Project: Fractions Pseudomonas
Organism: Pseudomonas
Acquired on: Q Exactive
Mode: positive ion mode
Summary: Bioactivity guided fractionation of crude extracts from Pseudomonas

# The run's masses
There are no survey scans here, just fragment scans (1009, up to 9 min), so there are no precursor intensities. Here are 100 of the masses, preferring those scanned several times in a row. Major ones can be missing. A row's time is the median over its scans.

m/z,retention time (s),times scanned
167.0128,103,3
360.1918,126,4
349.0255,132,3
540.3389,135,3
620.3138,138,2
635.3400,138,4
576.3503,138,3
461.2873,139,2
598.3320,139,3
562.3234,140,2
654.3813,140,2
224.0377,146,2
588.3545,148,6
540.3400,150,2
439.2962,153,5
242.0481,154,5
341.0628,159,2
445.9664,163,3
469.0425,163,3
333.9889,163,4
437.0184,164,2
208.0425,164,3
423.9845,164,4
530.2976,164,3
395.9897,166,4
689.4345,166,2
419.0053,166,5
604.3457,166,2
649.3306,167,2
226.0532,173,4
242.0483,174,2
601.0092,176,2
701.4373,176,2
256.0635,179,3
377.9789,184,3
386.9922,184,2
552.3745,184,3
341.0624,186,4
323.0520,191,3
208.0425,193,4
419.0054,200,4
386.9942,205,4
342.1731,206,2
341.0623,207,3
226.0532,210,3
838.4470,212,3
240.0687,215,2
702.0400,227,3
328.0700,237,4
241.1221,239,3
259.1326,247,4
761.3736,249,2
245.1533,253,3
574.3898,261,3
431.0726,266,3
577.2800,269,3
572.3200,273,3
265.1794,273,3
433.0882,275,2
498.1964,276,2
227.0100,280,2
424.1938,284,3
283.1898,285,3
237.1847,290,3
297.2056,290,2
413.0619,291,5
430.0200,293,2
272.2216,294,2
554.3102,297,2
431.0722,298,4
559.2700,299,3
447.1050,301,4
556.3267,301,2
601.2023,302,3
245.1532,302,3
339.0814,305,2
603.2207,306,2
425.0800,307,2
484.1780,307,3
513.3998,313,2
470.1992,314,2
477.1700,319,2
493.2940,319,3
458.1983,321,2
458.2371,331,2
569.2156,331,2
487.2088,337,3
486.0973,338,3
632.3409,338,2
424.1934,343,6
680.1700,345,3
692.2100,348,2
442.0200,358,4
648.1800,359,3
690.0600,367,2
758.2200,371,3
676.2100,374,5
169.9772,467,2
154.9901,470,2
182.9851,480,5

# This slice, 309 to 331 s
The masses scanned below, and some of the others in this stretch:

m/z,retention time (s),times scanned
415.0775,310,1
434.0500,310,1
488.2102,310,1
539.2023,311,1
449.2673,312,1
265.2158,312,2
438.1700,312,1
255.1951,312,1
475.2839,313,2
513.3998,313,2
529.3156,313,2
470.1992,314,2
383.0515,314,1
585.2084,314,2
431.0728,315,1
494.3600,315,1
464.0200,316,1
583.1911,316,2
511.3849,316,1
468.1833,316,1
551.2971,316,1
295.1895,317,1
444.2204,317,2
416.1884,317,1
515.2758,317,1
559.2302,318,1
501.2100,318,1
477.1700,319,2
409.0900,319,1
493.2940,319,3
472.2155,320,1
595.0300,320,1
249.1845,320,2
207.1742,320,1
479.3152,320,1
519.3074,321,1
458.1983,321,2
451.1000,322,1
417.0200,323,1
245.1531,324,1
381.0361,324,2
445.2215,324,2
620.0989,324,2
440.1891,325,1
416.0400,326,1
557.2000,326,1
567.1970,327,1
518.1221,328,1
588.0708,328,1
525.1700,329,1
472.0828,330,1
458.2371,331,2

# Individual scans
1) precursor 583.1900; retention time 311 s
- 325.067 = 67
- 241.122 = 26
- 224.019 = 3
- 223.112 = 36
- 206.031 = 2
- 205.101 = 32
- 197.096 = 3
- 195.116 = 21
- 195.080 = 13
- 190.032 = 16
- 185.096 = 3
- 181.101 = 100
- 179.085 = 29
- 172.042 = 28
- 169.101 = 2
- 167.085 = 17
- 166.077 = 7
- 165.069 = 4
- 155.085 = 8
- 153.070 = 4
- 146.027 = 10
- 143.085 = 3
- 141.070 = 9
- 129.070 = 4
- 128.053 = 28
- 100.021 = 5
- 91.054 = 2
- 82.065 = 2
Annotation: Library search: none. Tentative formulas, best first: C33H31N2O6S+, score 0.24. Low-mass fragments fit 155.085 C12H11+, 141.070 C11H9+.

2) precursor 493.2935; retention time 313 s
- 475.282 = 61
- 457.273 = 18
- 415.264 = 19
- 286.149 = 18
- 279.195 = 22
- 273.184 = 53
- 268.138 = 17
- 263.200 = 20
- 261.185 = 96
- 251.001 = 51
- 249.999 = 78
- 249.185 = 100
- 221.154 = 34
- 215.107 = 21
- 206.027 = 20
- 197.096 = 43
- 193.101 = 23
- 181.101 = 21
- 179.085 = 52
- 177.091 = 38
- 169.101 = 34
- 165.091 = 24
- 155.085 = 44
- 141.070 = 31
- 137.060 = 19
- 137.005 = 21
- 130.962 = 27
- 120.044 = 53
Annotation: Best ion formula, uncertain: C31H41O5+. A better scan would help confirm this. (p = 0.79).
Fragment ions: 137.060 C8H9O2+; 141.070 C11H9+; 155.085 C12H11+; 165.091 C10H13O2+; 169.101 C13H13+; 177.091 C11H13O2+; 179.085 C14H11+; 181.101 C14H13+; 193.101 C15H13+; 197.096 C14H13O+; 215.107 C14H15O2+; 221.154 C14H21O2+; 249.185 C16H25O2+; 261.185 C17H25O2+; 263.200 C17H27O2+; 273.184 C18H25O2+; 279.195 C17H27O3+; 415.264 C29H35O2+ loss of C2H6O3; 457.273 C31H37O3+ loss of 2 H2O; 475.282 C31H39O4+ loss of H2O

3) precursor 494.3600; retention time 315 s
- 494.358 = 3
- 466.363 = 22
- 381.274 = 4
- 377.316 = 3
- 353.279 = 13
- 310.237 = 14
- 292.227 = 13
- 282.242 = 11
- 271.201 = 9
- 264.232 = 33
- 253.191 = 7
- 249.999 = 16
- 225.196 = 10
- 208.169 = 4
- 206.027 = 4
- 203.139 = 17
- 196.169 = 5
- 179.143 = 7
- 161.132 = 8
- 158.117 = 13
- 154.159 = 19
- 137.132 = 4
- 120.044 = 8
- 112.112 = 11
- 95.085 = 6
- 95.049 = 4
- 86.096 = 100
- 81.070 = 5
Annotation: Ion C27H48N3O5+, likely [M+H]+ of C27H47N3O5; structure open. (p = 0.81).
Fragment ions: 81.070 C6H9+; 86.096 C5H12N+; 95.085 C7H11+; 112.112 C7H14N+; 120.044 C7H6NO+; 137.132 C10H17+; 154.159 C10H20N+; 158.117 C8H16NO2+; 161.132 C12H17+; 179.143 C12H19O+; 196.169 C12H22NO+; 203.139 C9H19N2O3+; 225.196 C13H25N2O+; 253.191 C14H25N2O2+; 264.232 C17H30NO+; 271.201 C14H27N2O3+; 282.242 C17H32NO2+; 292.227 C18H30NO2+; 310.237 C18H32NO3+; 353.279 C20H37N2O3+; 466.363 C26H48N3O4+ loss of CO; 494.358 precursor

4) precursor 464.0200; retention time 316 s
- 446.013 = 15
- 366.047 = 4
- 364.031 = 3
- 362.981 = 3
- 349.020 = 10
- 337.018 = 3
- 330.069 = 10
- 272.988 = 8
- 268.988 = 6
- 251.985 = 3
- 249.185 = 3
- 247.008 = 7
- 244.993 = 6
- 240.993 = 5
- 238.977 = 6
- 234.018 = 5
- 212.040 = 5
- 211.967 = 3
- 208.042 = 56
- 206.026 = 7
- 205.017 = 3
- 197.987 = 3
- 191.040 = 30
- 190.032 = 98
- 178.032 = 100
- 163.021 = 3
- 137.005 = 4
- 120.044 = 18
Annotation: Level 4: C16H7F2N7O6S | [M+H]+.
Fragment ions: 349.020 C14H7F2N4O3S+

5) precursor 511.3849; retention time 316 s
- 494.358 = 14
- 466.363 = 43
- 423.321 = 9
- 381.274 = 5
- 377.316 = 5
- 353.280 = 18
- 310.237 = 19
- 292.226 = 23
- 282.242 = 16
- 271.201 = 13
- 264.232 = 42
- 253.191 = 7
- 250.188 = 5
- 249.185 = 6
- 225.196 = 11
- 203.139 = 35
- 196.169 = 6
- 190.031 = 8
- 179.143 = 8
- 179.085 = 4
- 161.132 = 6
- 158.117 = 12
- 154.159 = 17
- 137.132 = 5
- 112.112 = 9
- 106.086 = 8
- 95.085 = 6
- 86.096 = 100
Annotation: Elutes with scan 3, and the two masses fit one molecule, C27H47N3O5, as [M+H]+ there and [M+NH4]+ here. So this ion is probably C27H51N4O5+.
Fragment ions: 86.096 C5H12N+; 95.085 C7H11+; 106.086 C4H12NO2+; 112.112 C7H14N+; 137.132 C10H17+; 154.159 C10H20N+; 158.117 C8H16NO2+; 161.132 C12H17+; 179.143 C12H19O+; 196.169 C12H22NO+; 203.139 C9H19N2O3+; 225.196 C13H25N2O+; 249.185 C16H25O2+; 253.191 C14H25N2O2+; 264.232 C17H30NO+; 271.201 C14H27N2O3+; 282.242 C17H32NO2+; 292.226 C18H30NO2+; 310.237 C18H32NO3+; 353.280 C20H37N2O3+; 377.316 C23H41N2O2+; 381.274 C21H37N2O4+; 423.321 C24H43N2O4+ loss of C3H8N2O; 466.363 C26H48N3O4+ loss of CH3NO; 494.358 C27H48N3O5+ loss of NH3

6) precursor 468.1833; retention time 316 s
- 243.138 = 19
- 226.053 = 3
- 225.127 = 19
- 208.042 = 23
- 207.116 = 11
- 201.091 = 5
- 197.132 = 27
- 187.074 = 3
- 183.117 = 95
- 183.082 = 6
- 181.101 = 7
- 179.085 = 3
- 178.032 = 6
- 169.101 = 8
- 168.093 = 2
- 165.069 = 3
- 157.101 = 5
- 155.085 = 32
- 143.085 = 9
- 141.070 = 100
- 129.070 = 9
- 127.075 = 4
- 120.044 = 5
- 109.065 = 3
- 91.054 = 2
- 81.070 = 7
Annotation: Best ion formula, uncertain: C26H30NO5S+. (p = 0.88).
Fragment ions: 81.070 C6H9+; 120.044 C7H6NO+; 129.070 C10H9+; 141.070 C11H9+; 143.085 C11H11+; 155.085 C12H11+; 157.101 C12H13+; 169.101 C13H13+; 178.032 C9H8NOS+; 181.101 C14H13+; 183.117 C14H15+; 197.132 C15H17+; 201.091 C13H13O2+; 207.116 C16H15+; 208.042 C10H10NO2S+; 225.127 C16H17O+; 243.138 C16H19O2+

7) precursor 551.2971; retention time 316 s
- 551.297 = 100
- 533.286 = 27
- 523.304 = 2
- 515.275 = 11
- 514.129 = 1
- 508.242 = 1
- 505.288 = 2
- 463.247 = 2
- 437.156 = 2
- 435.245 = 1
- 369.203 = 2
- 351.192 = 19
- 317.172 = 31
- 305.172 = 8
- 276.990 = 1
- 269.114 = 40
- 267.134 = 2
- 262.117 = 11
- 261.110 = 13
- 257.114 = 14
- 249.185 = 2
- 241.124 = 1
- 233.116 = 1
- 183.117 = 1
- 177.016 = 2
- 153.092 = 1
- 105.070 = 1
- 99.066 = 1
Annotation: Best ion formula, uncertain: C31H44NaO7+. (p = 0.57).
Fragment ions: 177.016 C7H6NaO4+; 257.114 C14H18NaO3+; 261.110 C13H18NaO4+; 262.117 C13H19NaO4+•; 269.114 C15H18NaO3+; 305.172 C16H26NaO4+; 317.172 C17H26NaO4+; 351.192 C21H28NaO3+; 369.203 C21H30NaO4+; 437.156 C23H26NaO7+; 533.286 C31H42NaO6+ loss of H2O; 551.297 precursor

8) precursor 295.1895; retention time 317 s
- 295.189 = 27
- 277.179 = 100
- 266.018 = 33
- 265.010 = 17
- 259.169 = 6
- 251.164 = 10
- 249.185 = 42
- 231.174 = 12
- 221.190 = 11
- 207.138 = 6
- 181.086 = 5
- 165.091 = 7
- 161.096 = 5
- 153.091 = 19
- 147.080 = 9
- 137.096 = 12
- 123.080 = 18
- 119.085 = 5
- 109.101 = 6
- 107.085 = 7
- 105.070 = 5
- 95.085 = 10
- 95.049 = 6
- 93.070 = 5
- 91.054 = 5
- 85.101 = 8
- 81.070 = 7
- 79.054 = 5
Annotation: Ion formula C17H27O4+; adduct and structure open. (p = 0.98).
Fragment ions: 79.054 C6H7+; 81.070 C6H9+; 85.101 C6H13+; 91.054 C7H7+; 93.070 C7H9+; 95.049 C6H7O+; 95.085 C7H11+; 105.070 C8H9+; 107.085 C8H11+; 109.101 C8H13+; 119.085 C9H11+; 123.080 C8H11O+; 137.096 C9H13O+; 147.080 C10H11O+; 153.091 C9H13O2+; 161.096 C11H13O+; 165.091 C10H13O2+; 181.086 C10H13O3+; 207.138 C13H19O2+ loss of C4H8O2; 221.190 C15H25O+ loss of C2H2O3; 231.174 C16H23O+ loss of CH2O2 + H2O; 249.185 C16H25O2+ loss of CH2O2; 251.164 C15H23O3+ loss of C2H4O; 259.169 C17H23O2+ loss of 2 H2O; 277.179 C17H25O3+ loss of H2O; 295.189 precursor

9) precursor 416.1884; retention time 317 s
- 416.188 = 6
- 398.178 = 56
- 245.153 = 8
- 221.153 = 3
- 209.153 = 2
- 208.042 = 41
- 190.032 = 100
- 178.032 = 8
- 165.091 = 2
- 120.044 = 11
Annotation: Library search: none. Tentative formulas, best first: C17H31NNaO9+, score 0.57; C23H30NO4S+, score 0.41. If right, neutral C17H31NO9, [M+Na]+. If C17H31NNaO9+: assigned ions: 398.178 C17H29NNaO8+, 245.153 C16H21O2+, 208.042 C4H11NNaO7+, 190.032 C4H9NNaO6+, 178.032 C3H9NNaO6+, 120.044 C7H6NO+. Neutral losses: H2O to 398.178.

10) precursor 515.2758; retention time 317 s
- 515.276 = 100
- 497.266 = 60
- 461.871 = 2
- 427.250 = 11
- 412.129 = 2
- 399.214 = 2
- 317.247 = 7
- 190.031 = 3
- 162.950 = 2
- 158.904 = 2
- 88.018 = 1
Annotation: Best ion formula, uncertain: C31H40NaO5+. Another ion of the same compound would help confirm this. (p = 0.73).
Fragment ions: 317.247 C21H33O2+; 399.214 C22H32NaO5+; 427.250 C26H35O5+ loss of C5H5Na; 497.266 C31H38NaO4+ loss of H2O; 515.276 precursor

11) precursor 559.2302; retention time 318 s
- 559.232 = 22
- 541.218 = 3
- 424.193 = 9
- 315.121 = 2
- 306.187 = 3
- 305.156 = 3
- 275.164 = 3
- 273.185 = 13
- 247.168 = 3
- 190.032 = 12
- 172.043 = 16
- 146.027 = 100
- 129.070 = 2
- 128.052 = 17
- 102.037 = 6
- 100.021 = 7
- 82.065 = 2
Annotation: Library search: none. Tentative formulas, best first: C29H39N2O5S2+, score 0.15.

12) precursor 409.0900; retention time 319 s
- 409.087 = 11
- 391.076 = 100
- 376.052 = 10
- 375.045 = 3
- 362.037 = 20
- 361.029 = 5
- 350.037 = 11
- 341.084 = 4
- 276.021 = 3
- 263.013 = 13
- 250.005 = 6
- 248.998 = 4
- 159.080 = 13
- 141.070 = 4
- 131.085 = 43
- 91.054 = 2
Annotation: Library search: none. Tentative formulas, best first: C20H20Cl2FN2O2+, score 0.51. If right, neutral C20H19Cl2FN2O2, [M+H]+. If C20H20Cl2FN2O2+: fragments: 391.076 C20H18Cl2FN2O+, 361.029 C18H12Cl2FN2O+, 263.013 C13H9Cl2N2+, 250.005 C12H6ClFNO2+, 159.080 C11H11O+, 141.070 C11H9+, 131.085 C10H11+.

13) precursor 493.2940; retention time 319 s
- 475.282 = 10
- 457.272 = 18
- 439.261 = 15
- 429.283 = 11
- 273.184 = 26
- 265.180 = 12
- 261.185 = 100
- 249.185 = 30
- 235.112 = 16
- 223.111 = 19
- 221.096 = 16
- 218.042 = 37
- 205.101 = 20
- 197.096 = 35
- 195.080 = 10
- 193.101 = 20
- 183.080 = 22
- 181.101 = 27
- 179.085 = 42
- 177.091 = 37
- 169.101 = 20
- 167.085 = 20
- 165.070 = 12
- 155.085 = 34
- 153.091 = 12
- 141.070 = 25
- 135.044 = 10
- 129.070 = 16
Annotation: Best ion formula, uncertain: C31H41O5+. (p = 0.52).
Fragment ions: 129.070 C10H9+; 135.044 C8H7O2+; 141.070 C11H9+; 153.091 C9H13O2+; 155.085 C12H11+; 165.070 C13H9+; 167.085 C13H11+; 169.101 C13H13+; 177.091 C11H13O2+; 179.085 C14H11+; 181.101 C14H13+; 183.080 C13H11O+; 193.101 C15H13+; 195.080 C14H11O+; 197.096 C14H13O+; 205.101 C16H13+; 221.096 C16H13O+; 223.111 C16H15O+; 235.112 C17H15O+; 249.185 C16H25O2+; 261.185 C17H25O2+; 265.180 C16H25O3+; 273.184 C18H25O2+; 439.261 C31H35O2+ loss of 3 H2O; 457.272 C31H37O3+ loss of 2 H2O; 475.282 C31H39O4+ loss of H2O

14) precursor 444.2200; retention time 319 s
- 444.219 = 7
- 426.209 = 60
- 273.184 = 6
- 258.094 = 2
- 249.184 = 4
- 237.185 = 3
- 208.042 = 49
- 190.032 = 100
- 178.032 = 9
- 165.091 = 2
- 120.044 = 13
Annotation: Ion C25H34NO4S+, likely [M+H]+ of C25H33NO4S; structure open. (p = 0.97).
Fragment ions: 120.044 C7H6NO+; 178.032 C9H8NOS+; 190.032 C10H8NOS+; 208.042 C10H10NO2S+; 273.184 C18H25O2+; 426.209 C25H32NO3S+ loss of H2O; 444.219 precursor

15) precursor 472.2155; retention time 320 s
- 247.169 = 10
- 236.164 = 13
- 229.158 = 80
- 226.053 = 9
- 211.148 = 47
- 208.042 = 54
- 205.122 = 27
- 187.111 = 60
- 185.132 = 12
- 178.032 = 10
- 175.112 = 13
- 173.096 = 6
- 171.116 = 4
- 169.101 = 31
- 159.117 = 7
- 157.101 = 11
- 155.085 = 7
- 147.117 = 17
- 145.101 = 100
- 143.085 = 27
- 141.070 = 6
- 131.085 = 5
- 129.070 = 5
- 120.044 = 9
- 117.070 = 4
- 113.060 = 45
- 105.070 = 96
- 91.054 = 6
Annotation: Best ion formula, uncertain: C26H34NO5S+. (p = 0.52).
Fragment ions: 91.054 C7H7+; 105.070 C8H9+; 113.060 C6H9O2+; 117.070 C9H9+; 120.044 C7H6NO+; 129.070 C10H9+; 131.085 C10H11+; 141.070 C11H9+; 143.085 C11H11+; 145.101 C11H13+; 147.117 C11H15+; 155.085 C12H11+; 157.101 C12H13+; 159.117 C12H15+; 169.101 C13H13+; 173.096 C12H13O+; 175.112 C12H15O+; 178.032 C9H8NOS+; 185.132 C14H17+; 187.111 C13H15O+; 205.122 C13H17O2+; 208.042 C10H10NO2S+; 211.148 C16H19+; 226.053 C10H12NO3S+; 229.158 C16H21O+; 236.164 C14H22NO2+; 247.169 C16H23O2+

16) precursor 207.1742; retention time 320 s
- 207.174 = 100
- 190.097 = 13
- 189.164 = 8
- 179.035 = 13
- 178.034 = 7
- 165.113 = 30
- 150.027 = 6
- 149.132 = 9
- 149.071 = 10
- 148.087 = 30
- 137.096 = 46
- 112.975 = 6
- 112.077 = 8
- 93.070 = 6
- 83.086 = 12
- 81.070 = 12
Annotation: Best ion formula, uncertain: C14H23O+.

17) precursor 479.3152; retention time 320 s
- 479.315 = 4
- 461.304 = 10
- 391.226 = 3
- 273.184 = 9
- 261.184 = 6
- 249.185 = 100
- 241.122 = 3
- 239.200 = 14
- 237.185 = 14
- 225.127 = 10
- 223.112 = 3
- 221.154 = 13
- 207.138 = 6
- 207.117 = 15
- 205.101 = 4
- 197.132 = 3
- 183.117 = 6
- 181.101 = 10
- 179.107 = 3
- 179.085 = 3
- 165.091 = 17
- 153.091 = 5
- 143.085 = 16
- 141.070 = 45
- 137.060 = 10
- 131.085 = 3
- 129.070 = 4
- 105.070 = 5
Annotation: Best ion formula, uncertain: C31H43O4+. (p = 0.79).
Fragment ions: 105.070 C8H9+; 137.060 C8H9O2+; 141.070 C11H9+; 143.085 C11H11+; 153.091 C9H13O2+; 165.091 C10H13O2+; 181.101 C14H13+; 183.117 C14H15+; 207.117 C16H15+; 207.138 C13H19O2+; 221.154 C14H21O2+; 225.127 C16H17O+; 237.185 C15H25O2+; 239.200 C15H27O2+; 249.185 C16H25O2+; 261.184 C17H25O2+; 273.184 C18H25O2+; 461.304 C31H41O3+ loss of H2O; 479.315 precursor

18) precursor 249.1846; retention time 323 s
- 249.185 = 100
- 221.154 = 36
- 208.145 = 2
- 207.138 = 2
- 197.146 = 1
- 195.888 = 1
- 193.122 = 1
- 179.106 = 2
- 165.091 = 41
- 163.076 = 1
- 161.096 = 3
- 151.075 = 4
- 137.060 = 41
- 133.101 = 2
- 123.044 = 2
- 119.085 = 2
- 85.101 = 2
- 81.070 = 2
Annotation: Ion formula C16H25O2+; adduct and structure open. (p = 1.00).
Fragment ions: 81.070 C6H9+; 85.101 C6H13+; 123.044 C7H7O2+; 137.060 C8H9O2+; 151.075 C9H11O2+ loss of C7H14; 161.096 C11H13O+ loss of C5H12O; 165.091 C10H13O2+ loss of C6H12; 179.106 C11H15O2+ loss of C5H10; 207.138 C13H19O2+ loss of C3H6; 221.154 C14H21O2+ loss of C2H4; 249.185 precursor

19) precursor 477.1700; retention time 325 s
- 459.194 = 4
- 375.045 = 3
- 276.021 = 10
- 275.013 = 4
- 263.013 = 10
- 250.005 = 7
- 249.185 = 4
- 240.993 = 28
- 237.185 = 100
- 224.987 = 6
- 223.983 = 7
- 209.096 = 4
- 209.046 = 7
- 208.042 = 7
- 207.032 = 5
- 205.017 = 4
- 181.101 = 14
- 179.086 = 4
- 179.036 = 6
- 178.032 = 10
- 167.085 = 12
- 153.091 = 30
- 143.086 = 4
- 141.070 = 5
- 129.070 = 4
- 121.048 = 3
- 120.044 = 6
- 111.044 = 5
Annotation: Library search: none. Tentative formulas, best first: C19H29N2O12+, score 0.25. Low-mass fragments fit 111.044 C6H7O2+.

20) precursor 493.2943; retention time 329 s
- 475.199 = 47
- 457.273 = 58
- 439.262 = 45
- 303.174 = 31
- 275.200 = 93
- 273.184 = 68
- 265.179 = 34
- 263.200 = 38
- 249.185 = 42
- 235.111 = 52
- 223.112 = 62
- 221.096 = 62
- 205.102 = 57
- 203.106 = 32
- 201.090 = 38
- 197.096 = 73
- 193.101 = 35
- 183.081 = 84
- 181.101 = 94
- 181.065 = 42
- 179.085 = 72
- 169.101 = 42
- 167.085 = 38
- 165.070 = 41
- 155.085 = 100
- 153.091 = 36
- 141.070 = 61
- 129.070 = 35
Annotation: Best ion formula, uncertain: C31H41O5+. (p = 0.72).
Fragment ions: 129.070 C10H9+; 141.070 C11H9+; 153.091 C9H13O2+; 155.085 C12H11+; 165.070 C13H9+; 167.085 C13H11+; 169.101 C13H13+; 179.085 C14H11+; 181.065 C13H9O+; 181.101 C14H13+; 183.081 C13H11O+; 193.101 C15H13+; 197.096 C14H13O+; 201.090 C13H13O2+; 203.106 C13H15O2+; 205.102 C16H13+; 221.096 C16H13O+; 223.112 C16H15O+; 235.111 C17H15O+; 249.185 C16H25O2+; 263.200 C17H27O2+; 265.179 C16H25O3+; 273.184 C18H25O2+; 275.200 C18H27O2+; 303.174 C22H23O+; 439.262 C31H35O2+ loss of 3 H2O; 457.273 C31H37O3+ loss of 2 H2O

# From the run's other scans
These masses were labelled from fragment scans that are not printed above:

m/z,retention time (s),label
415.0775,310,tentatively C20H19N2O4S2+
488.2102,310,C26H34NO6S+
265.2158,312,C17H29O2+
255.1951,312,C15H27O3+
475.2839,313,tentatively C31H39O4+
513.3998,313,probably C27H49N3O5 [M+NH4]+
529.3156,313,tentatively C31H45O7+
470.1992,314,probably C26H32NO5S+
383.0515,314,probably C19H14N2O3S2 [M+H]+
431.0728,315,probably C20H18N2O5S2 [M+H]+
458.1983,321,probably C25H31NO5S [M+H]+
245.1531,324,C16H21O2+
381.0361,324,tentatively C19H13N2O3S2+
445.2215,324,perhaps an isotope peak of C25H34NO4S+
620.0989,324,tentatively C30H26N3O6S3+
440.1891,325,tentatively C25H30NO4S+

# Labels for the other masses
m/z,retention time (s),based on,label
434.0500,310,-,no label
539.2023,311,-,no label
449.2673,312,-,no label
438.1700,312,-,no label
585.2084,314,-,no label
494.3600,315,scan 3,probably C27H47N3O5 [M+H]+
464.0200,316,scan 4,probably C16H7F2N7O6S [M+H]+
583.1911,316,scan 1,no label
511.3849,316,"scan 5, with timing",probably [M+NH4]+ of the molecule that gives 494.3600 (C27H47N3O5)
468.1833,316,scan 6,tentatively C26H30NO5S+
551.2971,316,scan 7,tentatively C31H44NaO7+
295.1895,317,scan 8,C17H27O4+
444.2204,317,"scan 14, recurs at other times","probably C25H33NO4S [M+H]+ (perhaps background, or a peak's tail)"
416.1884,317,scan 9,no label
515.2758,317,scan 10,tentatively C31H40NaO5+
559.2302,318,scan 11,no label
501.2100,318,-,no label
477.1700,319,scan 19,no label
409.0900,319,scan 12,no label
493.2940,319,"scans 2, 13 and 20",tentatively C31H41O5+
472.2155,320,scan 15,tentatively C26H34NO5S+
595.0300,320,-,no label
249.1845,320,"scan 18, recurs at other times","C16H25O2+ (perhaps background, or a peak's tail)"
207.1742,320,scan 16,tentatively C14H23O+
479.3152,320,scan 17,tentatively C31H43O4+
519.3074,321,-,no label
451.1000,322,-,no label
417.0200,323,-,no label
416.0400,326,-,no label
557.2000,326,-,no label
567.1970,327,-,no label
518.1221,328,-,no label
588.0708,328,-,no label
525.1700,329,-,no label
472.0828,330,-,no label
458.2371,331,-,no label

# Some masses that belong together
- At 315 s, 2 masses probably come from one molecule, C27H47N3O5: 494.3600 [M+H]+ and 511.3849 [M+NH4]+.